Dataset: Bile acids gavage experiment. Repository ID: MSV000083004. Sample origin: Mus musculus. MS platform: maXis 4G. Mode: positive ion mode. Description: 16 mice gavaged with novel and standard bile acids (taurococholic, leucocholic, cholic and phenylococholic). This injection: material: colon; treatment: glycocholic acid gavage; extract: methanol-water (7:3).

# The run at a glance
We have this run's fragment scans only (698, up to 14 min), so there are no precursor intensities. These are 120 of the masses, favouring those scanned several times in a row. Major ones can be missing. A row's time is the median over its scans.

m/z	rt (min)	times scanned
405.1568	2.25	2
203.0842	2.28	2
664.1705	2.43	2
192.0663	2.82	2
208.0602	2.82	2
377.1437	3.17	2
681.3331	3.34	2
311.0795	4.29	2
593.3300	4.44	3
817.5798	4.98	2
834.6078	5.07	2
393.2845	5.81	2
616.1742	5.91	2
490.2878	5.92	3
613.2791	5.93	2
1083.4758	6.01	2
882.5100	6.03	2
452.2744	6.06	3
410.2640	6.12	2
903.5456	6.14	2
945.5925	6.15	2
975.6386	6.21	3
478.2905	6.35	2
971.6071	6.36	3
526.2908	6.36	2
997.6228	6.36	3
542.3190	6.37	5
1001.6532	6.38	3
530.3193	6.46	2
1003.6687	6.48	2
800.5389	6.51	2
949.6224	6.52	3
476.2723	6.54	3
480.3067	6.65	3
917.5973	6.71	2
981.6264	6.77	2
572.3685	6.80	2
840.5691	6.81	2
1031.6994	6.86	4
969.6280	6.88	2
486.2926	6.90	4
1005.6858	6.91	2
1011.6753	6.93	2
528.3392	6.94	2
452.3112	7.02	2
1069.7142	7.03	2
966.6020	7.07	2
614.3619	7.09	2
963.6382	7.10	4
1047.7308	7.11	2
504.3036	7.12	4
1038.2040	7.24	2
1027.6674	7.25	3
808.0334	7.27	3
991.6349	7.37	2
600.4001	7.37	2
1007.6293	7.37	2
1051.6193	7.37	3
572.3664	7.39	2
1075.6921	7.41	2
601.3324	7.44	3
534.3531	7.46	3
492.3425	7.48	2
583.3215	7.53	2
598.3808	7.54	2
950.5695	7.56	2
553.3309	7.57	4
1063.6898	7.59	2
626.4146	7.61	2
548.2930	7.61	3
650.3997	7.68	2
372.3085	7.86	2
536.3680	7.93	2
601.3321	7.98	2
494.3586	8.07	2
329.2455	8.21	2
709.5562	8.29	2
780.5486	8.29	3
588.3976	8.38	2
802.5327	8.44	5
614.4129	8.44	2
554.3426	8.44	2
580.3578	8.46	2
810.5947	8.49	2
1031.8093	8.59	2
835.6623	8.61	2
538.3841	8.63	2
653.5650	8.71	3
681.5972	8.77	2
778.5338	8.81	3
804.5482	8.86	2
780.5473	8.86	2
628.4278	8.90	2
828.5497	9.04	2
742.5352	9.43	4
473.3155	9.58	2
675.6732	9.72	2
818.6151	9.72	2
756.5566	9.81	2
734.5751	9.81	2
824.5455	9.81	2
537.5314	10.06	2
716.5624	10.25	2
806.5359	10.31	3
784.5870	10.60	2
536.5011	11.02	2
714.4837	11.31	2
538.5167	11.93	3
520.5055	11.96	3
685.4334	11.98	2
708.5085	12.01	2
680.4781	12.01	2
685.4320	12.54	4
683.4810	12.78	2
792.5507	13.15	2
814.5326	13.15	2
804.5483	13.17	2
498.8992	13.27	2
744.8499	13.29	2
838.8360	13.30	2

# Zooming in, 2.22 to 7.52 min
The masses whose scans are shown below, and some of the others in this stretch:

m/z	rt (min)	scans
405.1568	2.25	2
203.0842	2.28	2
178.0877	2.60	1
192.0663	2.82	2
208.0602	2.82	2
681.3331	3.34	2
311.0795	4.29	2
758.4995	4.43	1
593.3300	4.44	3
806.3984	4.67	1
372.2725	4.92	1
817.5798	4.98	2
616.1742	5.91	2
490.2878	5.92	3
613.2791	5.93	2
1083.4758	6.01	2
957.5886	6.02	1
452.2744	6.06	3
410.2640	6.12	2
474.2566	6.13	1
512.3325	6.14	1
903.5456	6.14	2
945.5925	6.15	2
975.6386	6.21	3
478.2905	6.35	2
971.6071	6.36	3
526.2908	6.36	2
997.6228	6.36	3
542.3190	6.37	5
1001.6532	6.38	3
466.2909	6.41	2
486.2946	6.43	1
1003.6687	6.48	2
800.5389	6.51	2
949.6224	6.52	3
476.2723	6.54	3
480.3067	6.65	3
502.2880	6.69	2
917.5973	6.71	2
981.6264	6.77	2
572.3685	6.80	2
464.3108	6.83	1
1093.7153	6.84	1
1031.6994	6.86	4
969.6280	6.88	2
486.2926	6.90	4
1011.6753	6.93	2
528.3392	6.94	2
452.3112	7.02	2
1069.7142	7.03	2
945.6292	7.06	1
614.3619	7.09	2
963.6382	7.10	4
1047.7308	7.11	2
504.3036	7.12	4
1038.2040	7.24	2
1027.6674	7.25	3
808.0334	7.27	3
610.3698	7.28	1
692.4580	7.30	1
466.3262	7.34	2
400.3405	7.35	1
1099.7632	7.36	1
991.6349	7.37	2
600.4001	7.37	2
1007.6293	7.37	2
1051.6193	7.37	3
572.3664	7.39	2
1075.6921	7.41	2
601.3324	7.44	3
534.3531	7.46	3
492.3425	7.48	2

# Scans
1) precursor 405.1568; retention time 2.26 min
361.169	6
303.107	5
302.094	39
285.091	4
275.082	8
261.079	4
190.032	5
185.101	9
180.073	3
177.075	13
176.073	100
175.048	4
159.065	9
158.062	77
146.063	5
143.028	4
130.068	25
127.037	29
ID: Formula candidates: C19H25N4O4S+, score 0.46.

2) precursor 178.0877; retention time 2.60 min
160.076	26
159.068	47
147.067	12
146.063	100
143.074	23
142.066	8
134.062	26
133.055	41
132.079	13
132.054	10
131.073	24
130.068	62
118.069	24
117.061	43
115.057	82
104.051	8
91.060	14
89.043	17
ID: Losses from the precursor: CH4O to 146.063.

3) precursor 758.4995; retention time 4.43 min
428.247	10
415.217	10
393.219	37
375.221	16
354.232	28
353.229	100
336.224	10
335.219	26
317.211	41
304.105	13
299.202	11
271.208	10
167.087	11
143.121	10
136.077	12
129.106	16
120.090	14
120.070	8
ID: Tentatively 6-keto-PGF1a, CCCCCC(O)C=CC1C(O)CC(O)C1CC(=O)CCCCC(=O)O or a related isomer (C20H34O6, [2M+NH4]+). This ion alone may not settle the call.
Annotated peaks:
317.211: C20H29O3+
353.229: C20H33O5+
393.219: C29H29O+
415.217: C17H35O11+
428.247: C18H38NO10+

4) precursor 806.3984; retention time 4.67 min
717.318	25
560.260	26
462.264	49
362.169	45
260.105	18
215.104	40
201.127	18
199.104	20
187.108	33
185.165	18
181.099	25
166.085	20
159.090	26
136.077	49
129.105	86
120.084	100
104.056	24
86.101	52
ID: No annotation.

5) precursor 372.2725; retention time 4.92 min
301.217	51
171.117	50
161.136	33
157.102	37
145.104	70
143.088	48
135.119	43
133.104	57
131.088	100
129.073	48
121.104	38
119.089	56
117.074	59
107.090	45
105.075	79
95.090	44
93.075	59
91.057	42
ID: Ion formula C20H38NO5+; adduct and structure open. Some main peaks are unassigned, so the spectrum may be mixed.

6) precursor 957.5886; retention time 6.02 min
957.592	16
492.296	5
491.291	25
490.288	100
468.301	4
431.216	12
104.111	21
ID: Ion formula C44H92N2NaO14P2+; adduct and structure open. Class: Glycerophospholipids.
Annotated peaks:
490.288: C22H46NNaO7P+
957.592: C44H92N2NaO14P2+ precursor

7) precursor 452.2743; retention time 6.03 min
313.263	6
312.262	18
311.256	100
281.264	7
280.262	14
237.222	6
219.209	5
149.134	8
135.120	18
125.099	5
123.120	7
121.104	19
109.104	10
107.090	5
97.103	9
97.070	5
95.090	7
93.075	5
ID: Lipid: LPE 16:1 (C21H42NO7P, [M+H]+).
Annotated peaks:
219.209: C16H27+
280.262: C18H34NO+
311.256: C19H35O3+

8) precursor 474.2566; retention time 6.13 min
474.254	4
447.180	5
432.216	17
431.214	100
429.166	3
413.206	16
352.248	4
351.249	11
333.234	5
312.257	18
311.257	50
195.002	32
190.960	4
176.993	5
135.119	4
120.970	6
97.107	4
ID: Comes out with scan 7, and together they fit one molecule, C21H42NO7P, as [M+H]+ there and [M+Na]+ here. So this ion is probably C21H42NNaO7P+.
Annotated peaks:
176.993: C3H7NaO5P+
195.002: C3H9NaO6P+
311.257: C19H35O3+
351.249: C19H36NaO4+
413.206: C19H35NaO6P+
431.214: C19H37NaO7P+
474.254: C21H42NNaO7P+ precursor

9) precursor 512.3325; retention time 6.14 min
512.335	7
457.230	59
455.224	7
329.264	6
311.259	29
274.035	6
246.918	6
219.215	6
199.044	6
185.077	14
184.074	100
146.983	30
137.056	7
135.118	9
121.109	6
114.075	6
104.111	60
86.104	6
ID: Ion formula C24H51NO8P+; adduct and structure open. Class: Glycerophospholipids.
Annotated peaks:
146.983: C4H4O4P+
311.259: C22H33N+•
512.335: C24H51NO8P+ precursor

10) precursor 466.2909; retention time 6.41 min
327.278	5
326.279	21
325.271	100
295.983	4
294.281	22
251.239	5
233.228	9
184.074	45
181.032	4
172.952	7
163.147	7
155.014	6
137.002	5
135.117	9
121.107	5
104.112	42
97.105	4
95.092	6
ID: Ion formula C22H45NO7P+; adduct and structure open. Class: Glycerophospholipids.
Annotated peaks:
135.117: C10H15+
163.147: C12H19+
325.271: C20H37O3+

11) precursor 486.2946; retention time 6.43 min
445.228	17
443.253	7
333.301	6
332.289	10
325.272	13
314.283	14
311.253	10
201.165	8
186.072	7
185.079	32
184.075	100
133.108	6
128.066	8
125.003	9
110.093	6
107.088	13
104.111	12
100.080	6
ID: Best ion formula, uncertain: C25H45NO6P+. This ion alone may not settle the call.
Annotated peaks:
314.283: C22H36N+
325.272: C20H37O3+
443.253: C23H40O6P+

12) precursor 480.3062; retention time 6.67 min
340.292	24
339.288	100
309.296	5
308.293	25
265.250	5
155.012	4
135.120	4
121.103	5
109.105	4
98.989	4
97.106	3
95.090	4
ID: LPE 18:1, C23H46NO7P, [M+H]+; lysophosphatidylethanolamine by its class-specific fragments.
Annotated peaks:
308.293: C20H38NO+
339.288: C21H39O3+

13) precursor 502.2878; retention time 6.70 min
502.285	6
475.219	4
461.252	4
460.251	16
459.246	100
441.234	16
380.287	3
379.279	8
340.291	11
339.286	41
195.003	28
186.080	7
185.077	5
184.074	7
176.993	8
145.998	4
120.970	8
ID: Comes out with scan 12, and the two masses fit one molecule, C23H46NO7P, as [M+H]+ there and [M+Na]+ here. That would make the ion C23H46NNaO7P+.
Annotated peaks:
176.993: C3H7NaO5P+
195.003: C3H9NaO6P+
339.286: C19H40NaO3+
379.279: C21H40NaO4+
459.246: C21H41NaO7P+
502.285: C23H46NNaO7P+ precursor

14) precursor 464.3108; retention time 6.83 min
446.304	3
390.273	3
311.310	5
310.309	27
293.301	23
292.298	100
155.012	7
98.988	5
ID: Ion formula C23H47NO6P+; adduct and structure open. Class: Glycerophospholipids.
Annotated peaks:
292.298: C20H38N+
310.309: C20H40NO+

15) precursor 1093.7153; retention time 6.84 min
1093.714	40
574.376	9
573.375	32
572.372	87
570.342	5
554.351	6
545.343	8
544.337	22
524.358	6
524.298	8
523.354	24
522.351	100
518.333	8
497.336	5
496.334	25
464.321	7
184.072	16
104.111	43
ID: Best ion formula, uncertain: C54H108N2NaO14P2+. This ion alone may not settle the call. Some main peaks are unassigned, so the spectrum may be mixed.

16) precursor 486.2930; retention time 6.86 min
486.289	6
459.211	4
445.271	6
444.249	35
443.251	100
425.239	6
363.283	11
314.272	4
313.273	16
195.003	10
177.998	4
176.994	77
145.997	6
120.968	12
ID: Probably LPE O-18:2, C23H46NO6P, as [M+Na]+.
Annotated peaks:
120.968: C2H2O4P+
145.997: C2H6NNaO3P+
195.003: C3H9NaO6P+
313.273: C19H37O3+
425.239: C21H39NaO5P+
443.251: C21H41NaO6P+
445.271: C23H42O6P+
486.289: C23H46NNaO6P+ precursor

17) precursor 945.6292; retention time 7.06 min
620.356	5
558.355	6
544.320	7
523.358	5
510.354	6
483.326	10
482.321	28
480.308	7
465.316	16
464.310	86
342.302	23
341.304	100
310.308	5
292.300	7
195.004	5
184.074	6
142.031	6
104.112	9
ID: Best ion formula, uncertain: C46H95N2O13P2+. This ion alone may not settle the call.
Annotated peaks:
292.300: C20H38N+
341.304: C21H41O3+
464.310: C23H47NO6P+
523.358: C25H51N2O9+
544.320: C24H51NO10P+

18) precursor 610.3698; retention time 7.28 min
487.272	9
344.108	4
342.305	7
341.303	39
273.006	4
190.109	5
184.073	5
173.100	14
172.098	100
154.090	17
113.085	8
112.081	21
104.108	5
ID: Best ion formula, uncertain: C29H57NO10P+. This scan alone may not settle the call.

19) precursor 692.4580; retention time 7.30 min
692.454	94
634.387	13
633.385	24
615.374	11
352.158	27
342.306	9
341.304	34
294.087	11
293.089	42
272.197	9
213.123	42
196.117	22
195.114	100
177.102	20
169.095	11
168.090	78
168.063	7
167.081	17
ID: Losses from the precursor: C3H9N to 633.385. Small ions: 167.081 C8H11N2O2+.

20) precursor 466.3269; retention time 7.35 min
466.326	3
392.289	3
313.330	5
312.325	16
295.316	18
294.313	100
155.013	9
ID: Ion formula C23H49NO6P+; adduct and structure open. Class: Glycerophospholipids.
Annotated peaks:
294.313: C20H40N+
312.325: C20H42NO+
466.326: C23H49NO6P+ precursor

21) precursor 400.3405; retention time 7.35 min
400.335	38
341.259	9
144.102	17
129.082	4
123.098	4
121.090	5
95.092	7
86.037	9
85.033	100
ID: Best ion formula, uncertain: C23H46NO4+. Some main peaks are unassigned, so the spectrum may be mixed.

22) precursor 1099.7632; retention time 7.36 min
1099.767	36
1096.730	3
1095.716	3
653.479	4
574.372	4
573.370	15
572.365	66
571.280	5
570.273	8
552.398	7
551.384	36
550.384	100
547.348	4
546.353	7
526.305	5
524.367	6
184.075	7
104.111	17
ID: Ion formula C56H113N2O14P2+; adduct and structure open. This ion alone may not settle the call. Some main peaks are unassigned, so the spectrum may be mixed.

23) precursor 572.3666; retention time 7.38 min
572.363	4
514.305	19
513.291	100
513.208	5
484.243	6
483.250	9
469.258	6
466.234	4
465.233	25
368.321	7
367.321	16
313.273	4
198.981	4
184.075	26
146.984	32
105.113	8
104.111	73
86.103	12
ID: A weak lead: LPC 20:1, C28H56NO7P, [M+Na]+. This scan alone may not settle the call.
Annotated peaks:
146.984: C4H4O4P+
313.273: C19H37O3+
367.321: C23H43O3+
513.291: C25H47NaO7P+
572.363: C28H56NNaO7P+ precursor

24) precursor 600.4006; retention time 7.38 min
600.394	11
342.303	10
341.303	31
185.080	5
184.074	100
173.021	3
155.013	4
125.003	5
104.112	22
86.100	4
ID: Ion formula C32H59NO7P+; adduct and structure open. This scan alone may not settle the call.

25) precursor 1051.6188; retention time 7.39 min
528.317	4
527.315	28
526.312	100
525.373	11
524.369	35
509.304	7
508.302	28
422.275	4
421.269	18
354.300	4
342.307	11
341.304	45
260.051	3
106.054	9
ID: Best ion formula, uncertain: C48H97N2O18P2+. Some main peaks are unassigned, so the spectrum may be mixed.

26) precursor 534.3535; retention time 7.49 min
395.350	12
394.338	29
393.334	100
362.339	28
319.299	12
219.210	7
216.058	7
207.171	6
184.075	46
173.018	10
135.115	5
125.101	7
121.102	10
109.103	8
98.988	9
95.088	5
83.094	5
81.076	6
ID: Ion formula C27H53NO7P+; adduct and structure open. Class: Glycerophospholipids.
Annotated peaks:
219.210: C16H27+
319.299: C22H39O+
362.339: C24H44NO+
393.334: C25H45O3+
395.350: C25H47O3+

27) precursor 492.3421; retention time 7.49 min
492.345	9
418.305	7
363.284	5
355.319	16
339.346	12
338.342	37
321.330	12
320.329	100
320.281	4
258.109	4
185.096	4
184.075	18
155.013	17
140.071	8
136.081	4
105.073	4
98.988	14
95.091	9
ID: Probably LPE O-20:2, C25H50NO6P, as [M+H]+.
Annotated peaks:
140.071: C7H10NO2+
320.329: C22H42N+
338.342: C22H44NO+
355.319: C22H43O3+
418.305: C22H45NO4P+
492.345: C25H51NO6P+ precursor

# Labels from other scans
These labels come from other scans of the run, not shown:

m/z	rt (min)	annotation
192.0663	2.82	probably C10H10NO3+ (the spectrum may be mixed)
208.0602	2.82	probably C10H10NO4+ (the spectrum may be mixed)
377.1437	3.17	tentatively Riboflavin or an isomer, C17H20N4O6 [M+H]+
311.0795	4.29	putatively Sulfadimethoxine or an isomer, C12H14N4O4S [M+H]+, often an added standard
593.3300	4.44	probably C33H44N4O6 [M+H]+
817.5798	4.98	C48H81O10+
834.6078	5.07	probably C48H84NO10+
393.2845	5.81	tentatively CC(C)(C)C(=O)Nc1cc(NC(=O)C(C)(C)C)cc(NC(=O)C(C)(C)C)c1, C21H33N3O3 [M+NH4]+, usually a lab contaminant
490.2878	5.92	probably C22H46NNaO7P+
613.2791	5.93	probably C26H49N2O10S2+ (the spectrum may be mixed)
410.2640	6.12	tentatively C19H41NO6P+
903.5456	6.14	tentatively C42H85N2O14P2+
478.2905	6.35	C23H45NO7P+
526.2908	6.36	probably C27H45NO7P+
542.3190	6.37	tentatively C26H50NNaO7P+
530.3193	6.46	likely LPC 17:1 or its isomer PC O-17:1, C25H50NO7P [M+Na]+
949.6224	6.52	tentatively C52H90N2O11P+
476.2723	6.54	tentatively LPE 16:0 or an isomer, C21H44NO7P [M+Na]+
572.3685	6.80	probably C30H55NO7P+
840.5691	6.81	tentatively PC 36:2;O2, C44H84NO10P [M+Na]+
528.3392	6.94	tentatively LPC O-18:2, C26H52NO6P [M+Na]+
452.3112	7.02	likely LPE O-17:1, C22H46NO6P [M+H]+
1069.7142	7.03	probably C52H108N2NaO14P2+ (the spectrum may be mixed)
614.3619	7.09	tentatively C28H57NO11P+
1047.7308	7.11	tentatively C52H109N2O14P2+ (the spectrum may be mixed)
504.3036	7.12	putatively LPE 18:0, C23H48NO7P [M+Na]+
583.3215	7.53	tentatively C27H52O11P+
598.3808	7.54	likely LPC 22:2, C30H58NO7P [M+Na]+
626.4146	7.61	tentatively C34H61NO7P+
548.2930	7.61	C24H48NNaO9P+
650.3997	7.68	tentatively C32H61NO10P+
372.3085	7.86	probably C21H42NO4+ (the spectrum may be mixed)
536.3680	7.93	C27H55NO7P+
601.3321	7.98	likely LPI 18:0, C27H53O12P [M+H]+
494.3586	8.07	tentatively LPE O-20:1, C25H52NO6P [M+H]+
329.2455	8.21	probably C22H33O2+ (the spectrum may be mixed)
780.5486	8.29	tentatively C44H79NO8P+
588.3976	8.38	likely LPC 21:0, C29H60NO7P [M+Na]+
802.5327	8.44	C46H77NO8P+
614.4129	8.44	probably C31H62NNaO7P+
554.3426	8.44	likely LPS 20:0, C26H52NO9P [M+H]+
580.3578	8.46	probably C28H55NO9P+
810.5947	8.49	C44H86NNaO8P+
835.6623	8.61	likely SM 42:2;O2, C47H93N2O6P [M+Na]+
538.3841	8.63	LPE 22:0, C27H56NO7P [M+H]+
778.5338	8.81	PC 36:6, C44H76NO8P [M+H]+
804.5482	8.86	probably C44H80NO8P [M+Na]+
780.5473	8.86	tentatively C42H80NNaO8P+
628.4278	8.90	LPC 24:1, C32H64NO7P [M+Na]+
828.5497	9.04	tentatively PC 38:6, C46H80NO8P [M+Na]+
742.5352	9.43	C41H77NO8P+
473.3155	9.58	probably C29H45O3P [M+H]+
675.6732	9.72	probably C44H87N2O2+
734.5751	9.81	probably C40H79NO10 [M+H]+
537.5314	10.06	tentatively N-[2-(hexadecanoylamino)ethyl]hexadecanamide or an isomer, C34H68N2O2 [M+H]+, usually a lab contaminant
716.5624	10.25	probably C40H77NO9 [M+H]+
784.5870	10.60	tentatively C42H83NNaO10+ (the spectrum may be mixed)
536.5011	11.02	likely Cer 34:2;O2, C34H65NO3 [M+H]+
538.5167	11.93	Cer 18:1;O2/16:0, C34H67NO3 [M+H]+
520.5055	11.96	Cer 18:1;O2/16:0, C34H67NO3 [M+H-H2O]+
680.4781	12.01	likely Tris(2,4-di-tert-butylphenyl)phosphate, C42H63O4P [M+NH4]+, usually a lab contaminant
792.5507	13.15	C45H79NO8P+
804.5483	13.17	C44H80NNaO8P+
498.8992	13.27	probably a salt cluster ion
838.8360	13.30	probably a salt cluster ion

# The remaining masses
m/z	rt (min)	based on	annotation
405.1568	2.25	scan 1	unassigned
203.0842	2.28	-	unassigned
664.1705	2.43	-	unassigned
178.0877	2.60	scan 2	unassigned
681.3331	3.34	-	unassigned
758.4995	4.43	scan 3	tentatively 6-keto-PGF1a or an isomer, C20H34O6 [2M+NH4]+
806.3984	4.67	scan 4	unassigned
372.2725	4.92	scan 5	probably C20H38NO5+ (the spectrum may be mixed)
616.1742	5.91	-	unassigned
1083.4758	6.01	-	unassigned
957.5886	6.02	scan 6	C44H92N2NaO14P2+
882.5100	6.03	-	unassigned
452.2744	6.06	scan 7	LPE 16:1, C21H42NO7P [M+H]+
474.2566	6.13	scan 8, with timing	probably [M+Na]+ of the molecule that gives 452.2744 (LPE 16:1)
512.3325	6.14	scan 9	C24H51NO8P+
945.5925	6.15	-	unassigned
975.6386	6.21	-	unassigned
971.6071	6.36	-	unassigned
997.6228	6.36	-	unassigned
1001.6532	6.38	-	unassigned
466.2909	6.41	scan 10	C22H45NO7P+
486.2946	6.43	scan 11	tentatively C25H45NO6P+
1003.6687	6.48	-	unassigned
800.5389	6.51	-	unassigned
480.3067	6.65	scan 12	LPE 18:1, C23H46NO7P [M+H]+
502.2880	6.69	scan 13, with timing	probably [M+Na]+ of the molecule that gives 480.3067 (LPE 18:1)
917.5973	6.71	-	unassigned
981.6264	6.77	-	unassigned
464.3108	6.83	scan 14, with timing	probably [M+H]+ of the molecule that gives 486.2926 (likely LPE O-18:2)
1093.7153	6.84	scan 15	tentatively C54H108N2NaO14P2+ (the spectrum may be mixed)
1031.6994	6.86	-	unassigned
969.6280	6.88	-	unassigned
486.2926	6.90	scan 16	likely LPE O-18:2, C23H46NO6P [M+Na]+
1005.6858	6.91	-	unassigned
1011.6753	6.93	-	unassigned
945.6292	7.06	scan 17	tentatively C46H95N2O13P2+
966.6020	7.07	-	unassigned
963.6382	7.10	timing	probably [2M+H]+ of the molecule that gives 504.3036 (putatively LPE 18:0)
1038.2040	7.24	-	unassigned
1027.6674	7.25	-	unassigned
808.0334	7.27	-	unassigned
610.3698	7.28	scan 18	tentatively C29H57NO10P+
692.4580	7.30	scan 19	unassigned
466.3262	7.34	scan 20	C23H49NO6P+
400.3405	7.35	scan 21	tentatively C23H46NO4+ (the spectrum may be mixed)
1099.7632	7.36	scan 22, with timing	probably [2M+H]+ of the molecule that gives 572.3664 (tentatively LPC 20:1)
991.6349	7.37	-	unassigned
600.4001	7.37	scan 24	probably C32H59NO7P+
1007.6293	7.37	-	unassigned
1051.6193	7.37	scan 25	tentatively C48H97N2O18P2+ (the spectrum may be mixed)
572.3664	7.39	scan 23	tentatively LPC 20:1, C28H56NO7P [M+Na]+
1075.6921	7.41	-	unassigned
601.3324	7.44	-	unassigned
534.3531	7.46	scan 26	C27H53NO7P+
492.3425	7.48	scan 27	likely LPE O-20:2, C25H50NO6P [M+H]+
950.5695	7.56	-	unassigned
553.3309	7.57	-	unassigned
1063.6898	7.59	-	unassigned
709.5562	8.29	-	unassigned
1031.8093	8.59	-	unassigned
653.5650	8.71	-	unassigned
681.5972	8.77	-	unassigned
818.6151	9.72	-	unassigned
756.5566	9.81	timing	probably [M+Na]+ of the molecule that gives 734.5751 (C40H79NO10)
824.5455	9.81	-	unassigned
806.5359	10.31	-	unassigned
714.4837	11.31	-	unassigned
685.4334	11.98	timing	probably [M+Na]+ of the molecule that gives 680.4781 (likely Tris(2,4-di-tert-butylphenyl)phosphate), usually a lab contaminant
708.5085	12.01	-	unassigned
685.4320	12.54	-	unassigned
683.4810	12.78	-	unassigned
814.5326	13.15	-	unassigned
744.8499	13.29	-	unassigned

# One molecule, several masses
- At 6.06 min, 2 masses probably come from one molecule, LPE 16:1 (C21H42NO7P): 452.2744 [M+H]+ and 474.2566 [M+Na]+.
- At 6.65 min, 2 masses probably come from one molecule, LPE 18:1 (C23H46NO7P): 480.3067 [M+H]+ and 502.2880 [M+Na]+.
- At 6.90 min, 2 masses probably come from one molecule, likely LPE O-18:2 (C23H46NO6P): 486.2926 [M+Na]+ and 464.3108 [M+H]+.
- At 7.12 min, 2 masses probably come from one molecule, putatively LPE 18:0 (C23H48NO7P): 504.3036 [M+Na]+ and 963.6382 [2M+H]+.
- At 7.39 min, 2 masses probably come from one molecule, tentatively LPC 20:1 (C28H56NO7P): 572.3664 [M+Na]+ and 1099.7632 [2M+H]+.
- At 9.81 min, 2 masses probably come from one molecule, C40H79NO10: 734.5751 [M+H]+ and 756.5566 [M+Na]+.
- At 12.01 min, 2 masses probably come from one molecule, likely Tris(2,4-di-tert-butylphenyl)phosphate (C42H63O4P), usually a lab contaminant: 680.4781 [M+NH4]+ and 685.4334 [M+Na]+.